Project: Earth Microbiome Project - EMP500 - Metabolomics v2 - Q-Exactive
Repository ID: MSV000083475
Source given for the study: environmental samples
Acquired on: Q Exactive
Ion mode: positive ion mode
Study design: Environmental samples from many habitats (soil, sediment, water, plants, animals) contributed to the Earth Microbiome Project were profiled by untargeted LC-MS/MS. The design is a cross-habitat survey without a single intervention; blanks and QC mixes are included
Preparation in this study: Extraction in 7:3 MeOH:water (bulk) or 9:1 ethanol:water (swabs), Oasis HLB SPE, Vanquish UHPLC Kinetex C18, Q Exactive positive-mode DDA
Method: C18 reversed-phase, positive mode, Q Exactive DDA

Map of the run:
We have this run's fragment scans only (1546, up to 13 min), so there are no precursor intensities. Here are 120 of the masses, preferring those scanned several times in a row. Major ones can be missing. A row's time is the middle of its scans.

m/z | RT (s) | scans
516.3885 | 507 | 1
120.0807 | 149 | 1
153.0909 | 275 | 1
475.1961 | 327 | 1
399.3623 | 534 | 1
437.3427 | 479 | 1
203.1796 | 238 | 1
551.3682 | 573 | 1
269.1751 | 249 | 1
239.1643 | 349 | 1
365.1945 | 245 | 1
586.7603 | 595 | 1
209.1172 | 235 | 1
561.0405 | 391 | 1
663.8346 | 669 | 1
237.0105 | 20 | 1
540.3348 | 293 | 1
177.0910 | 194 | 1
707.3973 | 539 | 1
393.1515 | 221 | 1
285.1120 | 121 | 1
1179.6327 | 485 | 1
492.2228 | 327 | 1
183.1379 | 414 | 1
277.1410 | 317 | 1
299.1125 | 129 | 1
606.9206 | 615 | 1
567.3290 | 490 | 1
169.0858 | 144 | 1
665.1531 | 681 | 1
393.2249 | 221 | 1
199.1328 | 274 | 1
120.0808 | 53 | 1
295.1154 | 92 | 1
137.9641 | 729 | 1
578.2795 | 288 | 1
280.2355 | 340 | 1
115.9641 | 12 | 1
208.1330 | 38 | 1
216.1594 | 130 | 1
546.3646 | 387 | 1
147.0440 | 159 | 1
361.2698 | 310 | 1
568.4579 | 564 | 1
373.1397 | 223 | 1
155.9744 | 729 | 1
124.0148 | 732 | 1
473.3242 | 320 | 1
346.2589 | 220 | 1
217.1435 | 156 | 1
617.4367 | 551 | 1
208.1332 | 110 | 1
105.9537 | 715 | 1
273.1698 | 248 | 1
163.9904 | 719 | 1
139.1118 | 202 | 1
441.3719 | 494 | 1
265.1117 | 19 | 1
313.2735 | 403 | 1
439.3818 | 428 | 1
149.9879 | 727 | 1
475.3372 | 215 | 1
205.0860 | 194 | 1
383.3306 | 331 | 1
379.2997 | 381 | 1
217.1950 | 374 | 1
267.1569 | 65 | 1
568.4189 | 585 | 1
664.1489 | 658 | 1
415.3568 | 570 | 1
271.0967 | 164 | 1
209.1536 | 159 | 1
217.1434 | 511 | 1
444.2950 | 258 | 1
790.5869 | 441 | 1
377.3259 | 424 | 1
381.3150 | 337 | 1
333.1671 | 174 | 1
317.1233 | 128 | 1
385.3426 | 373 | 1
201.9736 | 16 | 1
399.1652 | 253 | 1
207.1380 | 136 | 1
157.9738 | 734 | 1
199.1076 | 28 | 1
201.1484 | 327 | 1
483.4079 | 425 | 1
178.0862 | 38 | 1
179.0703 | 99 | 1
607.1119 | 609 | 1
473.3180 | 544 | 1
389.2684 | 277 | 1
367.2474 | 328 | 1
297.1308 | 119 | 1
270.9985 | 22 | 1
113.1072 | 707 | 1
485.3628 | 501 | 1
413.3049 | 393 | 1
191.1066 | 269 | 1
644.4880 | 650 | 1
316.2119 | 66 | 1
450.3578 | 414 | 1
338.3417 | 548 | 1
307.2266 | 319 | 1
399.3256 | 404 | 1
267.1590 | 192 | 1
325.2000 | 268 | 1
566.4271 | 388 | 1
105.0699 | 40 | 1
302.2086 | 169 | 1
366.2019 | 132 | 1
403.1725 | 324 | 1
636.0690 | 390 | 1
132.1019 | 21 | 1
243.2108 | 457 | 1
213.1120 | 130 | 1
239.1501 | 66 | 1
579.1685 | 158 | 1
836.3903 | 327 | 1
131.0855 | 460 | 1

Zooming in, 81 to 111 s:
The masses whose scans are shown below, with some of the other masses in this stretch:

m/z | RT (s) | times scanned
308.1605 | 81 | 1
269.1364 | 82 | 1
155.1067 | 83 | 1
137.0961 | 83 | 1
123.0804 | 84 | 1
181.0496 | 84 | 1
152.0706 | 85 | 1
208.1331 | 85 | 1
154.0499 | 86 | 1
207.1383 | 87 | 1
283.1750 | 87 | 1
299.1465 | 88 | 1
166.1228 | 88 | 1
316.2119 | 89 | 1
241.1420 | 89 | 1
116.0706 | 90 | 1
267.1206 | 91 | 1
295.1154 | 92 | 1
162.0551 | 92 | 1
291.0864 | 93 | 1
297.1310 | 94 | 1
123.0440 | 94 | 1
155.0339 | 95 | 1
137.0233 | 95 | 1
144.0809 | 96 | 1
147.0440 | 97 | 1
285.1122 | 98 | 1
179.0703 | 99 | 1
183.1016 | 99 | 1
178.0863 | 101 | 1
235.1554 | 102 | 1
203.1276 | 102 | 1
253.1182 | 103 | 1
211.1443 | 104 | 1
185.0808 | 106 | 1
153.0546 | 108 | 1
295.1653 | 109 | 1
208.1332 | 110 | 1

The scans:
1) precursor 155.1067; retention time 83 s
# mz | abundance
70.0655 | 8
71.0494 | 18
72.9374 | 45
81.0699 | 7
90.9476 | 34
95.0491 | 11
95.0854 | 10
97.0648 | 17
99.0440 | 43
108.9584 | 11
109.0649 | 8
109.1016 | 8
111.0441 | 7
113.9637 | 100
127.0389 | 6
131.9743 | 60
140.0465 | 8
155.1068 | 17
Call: C9H15O2+; most likely C9H14O2 as [M+H]+. No structure assigned. Some main peaks are unassigned, so the spectrum may be mixed.

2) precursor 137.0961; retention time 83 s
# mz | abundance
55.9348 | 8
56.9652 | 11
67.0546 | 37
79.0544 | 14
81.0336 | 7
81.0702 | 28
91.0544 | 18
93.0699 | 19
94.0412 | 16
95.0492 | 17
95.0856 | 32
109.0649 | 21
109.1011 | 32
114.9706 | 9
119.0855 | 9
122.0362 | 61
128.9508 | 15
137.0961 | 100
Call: Appears at about the same time as scan 1, and the two masses fit one molecule, C9H14O2, as [M+H]+ there and [M+H-H2O]+ here. That would make the ion C9H13O+.
Assigned peaks: 137.0961 C9H13O+ (precursor); 119.0855 C9H11+; 109.1011 C8H13+; 109.0649 C7H9O+; 95.0856 C7H11+; 95.0492 C6H7O+; 94.0412 C6H6O+•; 93.0699 C7H9+; 91.0544 C7H7+; 81.0702 C6H9+; 81.0336 C5H5O+; 79.0544 C6H7+; 67.0546 C5H7+

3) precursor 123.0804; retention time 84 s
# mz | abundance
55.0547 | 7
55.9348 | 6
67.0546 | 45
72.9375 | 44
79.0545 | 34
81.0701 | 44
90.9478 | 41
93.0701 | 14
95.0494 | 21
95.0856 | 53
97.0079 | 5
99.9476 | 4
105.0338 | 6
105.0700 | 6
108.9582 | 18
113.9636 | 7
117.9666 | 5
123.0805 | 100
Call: C8H11O+; most likely C8H10O as [M+H]+. No structure assigned.
Structure candidates for C8H10O [M+H]+, most likely first: 2-Methylbenzyl alcohol, Cc1ccccc1CO (0.05); 3-methylbenzyl alcohol, Cc1cccc(CO)c1 (0.04); 4-Ethylphenol, CCc1ccc(O)cc1 (0.04); 1-Phenylethanol, CC(O)c1ccccc1 (0.04); 4-Methylbenzyl alcohol, Cc1ccc(CO)cc1 (0.03); other (0.80)
Assigned peaks: 123.0805 C8H11O+ (precursor); 105.0700 C8H9+; 95.0856 C7H11+; 95.0494 C6H7O+; 93.0701 C7H9+; 81.0701 C6H9+; 79.0545 C6H7+; 67.0546 C5H7+; 55.0547 C4H7+

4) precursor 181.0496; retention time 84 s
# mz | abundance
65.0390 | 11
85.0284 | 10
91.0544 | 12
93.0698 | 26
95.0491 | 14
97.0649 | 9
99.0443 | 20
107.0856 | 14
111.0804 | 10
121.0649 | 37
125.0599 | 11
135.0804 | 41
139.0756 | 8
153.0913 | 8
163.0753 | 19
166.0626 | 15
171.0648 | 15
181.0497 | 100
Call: Composition C9H9O4+; not identified further.
Assigned peaks: 181.0497 C9H9O4+ (precursor); 125.0599 C7H9O2+; 99.0443 C5H7O2+; 97.0649 C6H9O+; 95.0491 C6H7O+; 93.0698 C7H9+; 91.0544 C7H7+; 85.0284 C4H5O2+; 65.0390 C5H5+

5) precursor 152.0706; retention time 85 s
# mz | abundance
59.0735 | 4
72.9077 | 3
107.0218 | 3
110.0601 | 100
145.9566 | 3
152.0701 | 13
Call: C8H10NO2+; most likely C8H9NO2 as [M+H]+. No structure assigned.
Structure candidates for C8H9NO2 [M+H]+, most likely first: Acetaminophen, CC(=O)Nc1ccc(O)cc1 (0.27); other (0.73)
Assigned peaks: 152.0701 C8H10NO2+ (precursor); 110.0601 C6H8NO+

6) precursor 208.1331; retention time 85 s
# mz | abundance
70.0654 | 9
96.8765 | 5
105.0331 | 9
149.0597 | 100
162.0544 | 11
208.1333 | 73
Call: Composition C12H18NO2+; not identified further.
Assigned peaks: 208.1333 C12H18NO2+ (precursor); 149.0597 C9H9O2+; 105.0331 C7H5O+; 70.0654 C4H8N+

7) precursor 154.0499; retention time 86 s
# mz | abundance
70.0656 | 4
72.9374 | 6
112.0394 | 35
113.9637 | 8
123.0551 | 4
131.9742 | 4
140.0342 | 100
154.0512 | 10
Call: C7H8NO3+; most likely C7H7NO3 as [M+H]+. No structure assigned.
Assigned peaks: 154.0512 C7H8NO3+ (precursor); 140.0342 C6H6NO3+; 112.0394 C5H6NO2+; 70.0656 C4H8N+

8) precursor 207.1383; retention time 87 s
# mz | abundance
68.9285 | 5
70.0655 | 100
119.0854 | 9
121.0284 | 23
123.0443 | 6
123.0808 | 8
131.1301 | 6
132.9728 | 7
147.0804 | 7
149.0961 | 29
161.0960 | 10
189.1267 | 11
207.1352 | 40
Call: Mass differences fit H2O to 189.1267. By mass alone: 149.0961 C10H13O+, 123.0808 C8H11O+, 123.0443 C7H7O2+, 119.0854 C9H11+, 70.0655 C4H8N+. Commonly read as 70.0655 (proline immonium), though other structures fit.

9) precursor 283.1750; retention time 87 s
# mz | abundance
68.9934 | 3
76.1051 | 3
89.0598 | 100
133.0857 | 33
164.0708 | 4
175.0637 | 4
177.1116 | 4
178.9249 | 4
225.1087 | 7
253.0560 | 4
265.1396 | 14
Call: C12H26O7, seen as [M+H]+; assigned to Hexaethylene glycol, OCCOCCOCCOCCOCCOCCO. Likely class: Organooxygen compounds.
Structure candidates for C12H26O7 [M+H]+, most likely first: Hexaethylene glycol, OCCOCCOCCOCCOCCOCCO (0.91); other (0.09)
Assigned peaks: 177.1116 C8H17O4+ (piece *CCOCCOCCOCCO); 133.0857 C6H13O3+ (piece *CCOCCOCCO); 89.0598 C4H9O2+ (piece *CCOCCO)

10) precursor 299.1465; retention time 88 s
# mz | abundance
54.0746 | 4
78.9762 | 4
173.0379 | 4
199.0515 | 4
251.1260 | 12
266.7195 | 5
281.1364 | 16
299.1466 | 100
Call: Best ion formula, uncertain: C13H24NaO6+.
Assigned peaks: 299.1466 C13H24NaO6+ (precursor); 281.1364 C13H22NaO5+; 251.1260 C12H20NaO4+

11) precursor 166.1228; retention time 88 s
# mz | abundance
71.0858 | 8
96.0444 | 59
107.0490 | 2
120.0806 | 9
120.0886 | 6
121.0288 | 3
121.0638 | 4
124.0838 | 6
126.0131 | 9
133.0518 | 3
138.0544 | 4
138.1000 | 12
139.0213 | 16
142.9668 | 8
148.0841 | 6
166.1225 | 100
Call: Best ion formula, uncertain: C10H16NO+.
Assigned peaks: 166.1225 C10H16NO+ (precursor); 121.0638 C8H9O+; 120.0806 C8H10N+; 107.0490 C7H7O+; 96.0444 C5H6NO+; 71.0858 C5H11+

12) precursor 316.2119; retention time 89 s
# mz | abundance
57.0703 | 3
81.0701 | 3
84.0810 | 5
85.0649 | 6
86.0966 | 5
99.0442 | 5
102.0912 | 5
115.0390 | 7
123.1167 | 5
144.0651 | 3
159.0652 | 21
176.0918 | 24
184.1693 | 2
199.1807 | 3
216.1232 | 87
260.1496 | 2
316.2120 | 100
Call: Tentatively COC(=O)CCC(=O)OCCN1C(C)(C)CC(O)CC1(C)C (C16H29NO5, [M+H]+).
Structure candidates for C16H29NO5 [M+H]+, most likely first: COC(=O)CCC(=O)OCCN1C(C)(C)CC(O)CC1(C)C (0.66); C=C(CC(=O)OC)OOCCN1C(C)(C)CC(O)CC1(C)C (0.06); COC(=O)CCC(=O)OCCN1C(C)(C)CCC(O)C1(C)C (0.03); other (0.25)
Assigned peaks: 316.2120 C16H30NO5+ (precursor); 216.1232 C10H18NO4+; 176.0918 C7H14NO4+; 159.0652 C7H11O4+; 123.1167 C9H15+; 115.0390 C5H7O3+; 102.0912 C5H12NO+; 99.0442 C5H7O2+; 86.0966 C5H12N+; 85.0649 C5H9O+; 84.0810 C5H10N+

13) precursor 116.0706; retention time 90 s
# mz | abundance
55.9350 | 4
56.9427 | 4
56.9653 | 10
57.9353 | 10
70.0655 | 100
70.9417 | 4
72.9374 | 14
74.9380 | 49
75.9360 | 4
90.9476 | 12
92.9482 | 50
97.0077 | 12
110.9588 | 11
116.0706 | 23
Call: [M+H]+ of C5H9NO2, probably Proline, O=C(O)C1CCCN1. Some main peaks are unassigned, so the spectrum may be mixed.

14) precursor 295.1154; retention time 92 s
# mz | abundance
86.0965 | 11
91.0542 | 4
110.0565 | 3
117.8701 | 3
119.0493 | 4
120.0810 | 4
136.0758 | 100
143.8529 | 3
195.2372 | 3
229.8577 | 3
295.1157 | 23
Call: By mass alone: 136.0758 C8H10NO+, 86.0965 C5H12N+. Commonly read as 136.0758 (tyrosine immonium), though other structures fit.

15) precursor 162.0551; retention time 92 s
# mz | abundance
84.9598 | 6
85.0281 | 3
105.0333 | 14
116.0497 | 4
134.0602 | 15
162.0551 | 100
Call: C9H8NO2+; most likely C9H7NO2 as [M+H]+. No structure assigned.
Structure candidates for C9H7NO2 [M+H]+, most likely first: 2H-1,2-benzoxazine-8-carbaldehyde, O=Cc1cccc2c1ONC=C2 (0.13); 2-phenyloxazol-5(4H)-one, O=C1CN=C(c2ccccc2)O1 (0.05); 3,2-benzoxazepin-5-one, O=C1CON=Cc2ccccc21 (0.04); other (0.78)
Assigned peaks: 162.0551 C9H8NO2+ (precursor); 134.0602 C8H8NO+; 116.0497 C8H6N+; 105.0333 C7H5O+; 85.0281 C4H5O2+

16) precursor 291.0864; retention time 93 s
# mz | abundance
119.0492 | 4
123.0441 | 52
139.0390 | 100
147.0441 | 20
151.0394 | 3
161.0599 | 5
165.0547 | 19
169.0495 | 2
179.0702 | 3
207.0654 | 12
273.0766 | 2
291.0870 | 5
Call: Level 2: epicatechin | C15H14O6 | [M+H]+ | Oc1cc(O)c2c(c1)OC(c1ccc(O)c(O)c1)C(O)C2 Ambiguous: 3`,4,4`,5,7-Pentahydroxyflavan (Oc1cc(O)c2c(c1)OC(c1ccc(O)c(O)c1)CC2O) fits too.
Assigned peaks: 291.0870 C15H15O6+ (precursor); 273.0766 C15H13O5+; 207.0654 C11H11O4+; 179.0702 C10H11O3+; 169.0495 C8H9O4+; 165.0547 C9H9O3+; 161.0599 C10H9O2+; 151.0394 C8H7O3+; 147.0441 C9H7O2+; 139.0390 C7H7O3+; 123.0441 C7H7O2+; 119.0492 C8H7O+

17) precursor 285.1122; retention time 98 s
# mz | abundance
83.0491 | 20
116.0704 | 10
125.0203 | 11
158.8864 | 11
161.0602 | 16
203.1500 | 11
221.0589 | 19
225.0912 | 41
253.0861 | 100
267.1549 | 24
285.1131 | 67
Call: Composition C17H17O4+; not identified further.
Assigned peaks: 285.1131 C17H17O4+ (precursor); 253.0861 C16H13O3+; 225.0912 C15H13O2+; 221.0589 C15H9O2+; 161.0602 C10H9O2+; 83.0491 C5H7O+

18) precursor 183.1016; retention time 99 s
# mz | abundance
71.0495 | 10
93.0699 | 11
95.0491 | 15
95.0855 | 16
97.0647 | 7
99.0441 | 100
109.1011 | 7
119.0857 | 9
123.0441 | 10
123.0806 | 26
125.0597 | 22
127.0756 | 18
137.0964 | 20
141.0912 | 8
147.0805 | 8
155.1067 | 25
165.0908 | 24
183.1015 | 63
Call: Composition C10H15O3+; not identified further.
Assigned peaks: 183.1015 C10H15O3+ (precursor); 165.0908 C10H13O2+; 155.1067 C9H15O2+; 147.0805 C10H11O+; 141.0912 C8H13O2+; 137.0964 C9H13O+; 127.0756 C7H11O2+; 125.0597 C7H9O2+; 123.0806 C8H11O+; 123.0441 C7H7O2+; 119.0857 C9H11+; 109.1011 C8H13+; 99.0441 C5H7O2+; 97.0647 C6H9O+; 95.0855 C7H11+; 95.0491 C6H7O+; 93.0699 C7H9+; 71.0495 C4H7O+

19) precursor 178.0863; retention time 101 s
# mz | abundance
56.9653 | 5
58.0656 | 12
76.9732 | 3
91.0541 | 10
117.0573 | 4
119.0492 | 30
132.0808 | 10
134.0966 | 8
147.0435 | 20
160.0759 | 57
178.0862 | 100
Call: Composition C10H12NO2+; not identified further.
Assigned peaks: 178.0862 C10H12NO2+ (precursor); 160.0759 C10H10NO+; 147.0435 C9H7O2+; 134.0966 C9H12N+; 132.0808 C9H10N+; 119.0492 C8H7O+; 91.0541 C7H7+; 58.0656 C3H8N+

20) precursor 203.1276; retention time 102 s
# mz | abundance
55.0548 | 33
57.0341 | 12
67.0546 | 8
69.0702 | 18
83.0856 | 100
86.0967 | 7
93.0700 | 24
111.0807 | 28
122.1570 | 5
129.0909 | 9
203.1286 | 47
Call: Composition C10H19O4+; not identified further.
Structure candidates, most likely first: O=C(CCCCCCO)OCC(O)CO as [M+H-H2O]+ (in silico) (0.11); 2,3-dihydroxypropyl hept-4-enoate, CCC=CCCC(=O)OCC(O)CO as [M+H]+ (0.04); other (0.85)
Assigned peaks: 203.1286 C10H19O4+ (precursor); 129.0909 C7H13O2+; 111.0807 C7H11O+; 93.0700 C7H9+; 83.0856 C6H11+; 69.0702 C5H9+; 67.0546 C5H7+; 57.0341 C3H5O+; 55.0548 C4H7+

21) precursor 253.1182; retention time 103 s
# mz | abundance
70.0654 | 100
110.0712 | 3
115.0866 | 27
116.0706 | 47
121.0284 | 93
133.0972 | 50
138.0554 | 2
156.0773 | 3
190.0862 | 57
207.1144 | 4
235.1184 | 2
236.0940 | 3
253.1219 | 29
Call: C12H17N2O4+; most likely C12H16N2O4 as [M+H]+. No structure assigned. Likely class: Carboxylic acids and derivatives.
Structure candidates for C12H16N2O4 [M+H]+, most likely first: NC(CCCNC(=O)c1ccccc1O)C(=O)O (in silico) (0.22); other (0.78)
Assigned peaks: 190.0862 C11H12NO2+; 133.0972 C5H13N2O2+; 121.0284 C7H5O2+; 116.0706 C5H10NO2+; 115.0866 C5H11N2O+; 70.0654 C4H8N+

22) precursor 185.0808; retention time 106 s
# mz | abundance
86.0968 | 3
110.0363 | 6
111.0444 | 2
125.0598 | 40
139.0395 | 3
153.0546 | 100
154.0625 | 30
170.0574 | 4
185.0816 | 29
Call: [M+H]+, C9H12O4, COc1cc(O)cc(OC)c1OC, 3,4,5-Trimethoxyphenol [level 2] A positional isomer or stereoisomer could give the same spectrum. (Benzenoids / Phenols).
Assigned peaks: 185.0816 C9H13O4+ (precursor); 154.0625 C8H10O3+•; 153.0546 C8H9O3+; 139.0395 C7H7O3+; 125.0598 C7H9O2+; 111.0444 C6H7O2+

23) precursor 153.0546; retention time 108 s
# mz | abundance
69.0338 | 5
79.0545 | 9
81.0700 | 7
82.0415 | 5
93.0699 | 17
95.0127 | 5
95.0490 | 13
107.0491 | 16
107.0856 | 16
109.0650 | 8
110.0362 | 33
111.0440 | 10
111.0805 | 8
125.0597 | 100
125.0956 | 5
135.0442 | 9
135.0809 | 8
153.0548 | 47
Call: Composition C8H9O3+; not identified further. May be an in-source fragment.
Assigned peaks: 153.0548 C8H9O3+ (precursor); 135.0442 C8H7O2+; 125.0597 C7H9O2+; 111.0440 C6H7O2+; 110.0362 C6H6O2+•; 109.0650 C7H9O+; 107.0491 C7H7O+; 95.0490 C6H7O+; 95.0127 C5H3O2+; 81.0700 C6H9+; 79.0545 C6H7+; 69.0338 C4H5O+

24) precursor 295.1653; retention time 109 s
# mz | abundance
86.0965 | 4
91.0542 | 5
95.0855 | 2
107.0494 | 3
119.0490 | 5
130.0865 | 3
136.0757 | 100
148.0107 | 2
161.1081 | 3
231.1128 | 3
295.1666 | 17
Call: Neutral formula C15H22N2O4 ([M+H]+); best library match H-Tyr-Leu-OH, SMILES CC(C)CC(NC(=O)C(N)Cc1ccc(O)cc1)C(=O)O. Ambiguous: H-Tyr-Ile-OH (CCC(C)C(NC(=O)C(N)Cc1ccc(O)cc1)C(=O)O) fits too. Belongs to Organic acids and derivatives / Carboxylic acids and derivatives.
Assigned peaks: 295.1666 C15H23N2O4+ (precursor); 136.0757 C8H10NO+; 130.0865 C6H12NO2+; 119.0490 C8H7O+; 91.0542 C7H7+; 86.0965 C5H12N+

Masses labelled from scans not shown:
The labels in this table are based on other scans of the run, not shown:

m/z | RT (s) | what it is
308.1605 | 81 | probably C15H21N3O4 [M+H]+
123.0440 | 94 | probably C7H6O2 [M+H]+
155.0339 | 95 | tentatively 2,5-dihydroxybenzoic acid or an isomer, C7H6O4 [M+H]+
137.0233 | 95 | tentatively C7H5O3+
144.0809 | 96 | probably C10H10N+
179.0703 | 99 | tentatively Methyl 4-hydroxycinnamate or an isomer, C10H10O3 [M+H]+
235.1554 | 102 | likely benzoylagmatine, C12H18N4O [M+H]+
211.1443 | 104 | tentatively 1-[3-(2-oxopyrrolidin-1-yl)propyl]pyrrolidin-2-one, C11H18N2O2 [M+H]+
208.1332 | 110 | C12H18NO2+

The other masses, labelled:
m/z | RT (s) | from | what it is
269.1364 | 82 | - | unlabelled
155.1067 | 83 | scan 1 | probably C9H14O2 [M+H]+ (the spectrum may be mixed)
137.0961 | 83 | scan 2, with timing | probably [M+H-H2O]+ of the molecule that gives 155.1067 (C9H14O2)
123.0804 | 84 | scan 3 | probably C8H10O [M+H]+
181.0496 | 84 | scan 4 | C9H9O4+
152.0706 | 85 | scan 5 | probably C8H9NO2 [M+H]+
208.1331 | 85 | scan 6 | C12H18NO2+
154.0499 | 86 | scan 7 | probably C7H7NO3 [M+H]+
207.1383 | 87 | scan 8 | unlabelled
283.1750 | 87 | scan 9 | Hexaethylene glycol, C12H26O7 [M+H]+, usually a lab contaminant
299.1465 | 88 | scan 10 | tentatively C13H24NaO6+
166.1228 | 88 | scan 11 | tentatively C10H16NO+
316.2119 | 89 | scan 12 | tentatively COC(=O)CCC(=O)OCCN1C(C)(C)CC(O)CC1(C)C, C16H29NO5 [M+H]+, usually a lab contaminant
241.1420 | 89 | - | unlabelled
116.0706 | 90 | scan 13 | likely Proline, C5H9NO2 [M+H]+ (the spectrum may be mixed)
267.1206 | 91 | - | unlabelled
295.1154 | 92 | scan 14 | unlabelled
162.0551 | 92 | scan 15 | probably C9H7NO2 [M+H]+
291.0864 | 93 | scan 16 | putatively epicatechin or an isomer, C15H14O6 [M+H]+
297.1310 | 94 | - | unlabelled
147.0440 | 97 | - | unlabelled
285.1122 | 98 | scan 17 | C17H17O4+
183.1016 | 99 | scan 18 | C10H15O3+
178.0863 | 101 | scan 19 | C10H12NO2+
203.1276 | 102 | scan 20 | C10H19O4+
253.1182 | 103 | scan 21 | probably C12H16N2O4 [M+H]+
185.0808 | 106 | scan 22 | putatively 3,4,5-Trimethoxyphenol, C9H12O4 [M+H]+
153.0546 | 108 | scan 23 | C8H9O3+
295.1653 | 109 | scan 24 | putatively H-Tyr-Leu-OH or an isomer, C15H22N2O4 [M+H]+

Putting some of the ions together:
- At 83 s, 2 masses probably come from one molecule, C9H14O2: 155.1067 [M+H]+ and 137.0961 [M+H-H2O]+.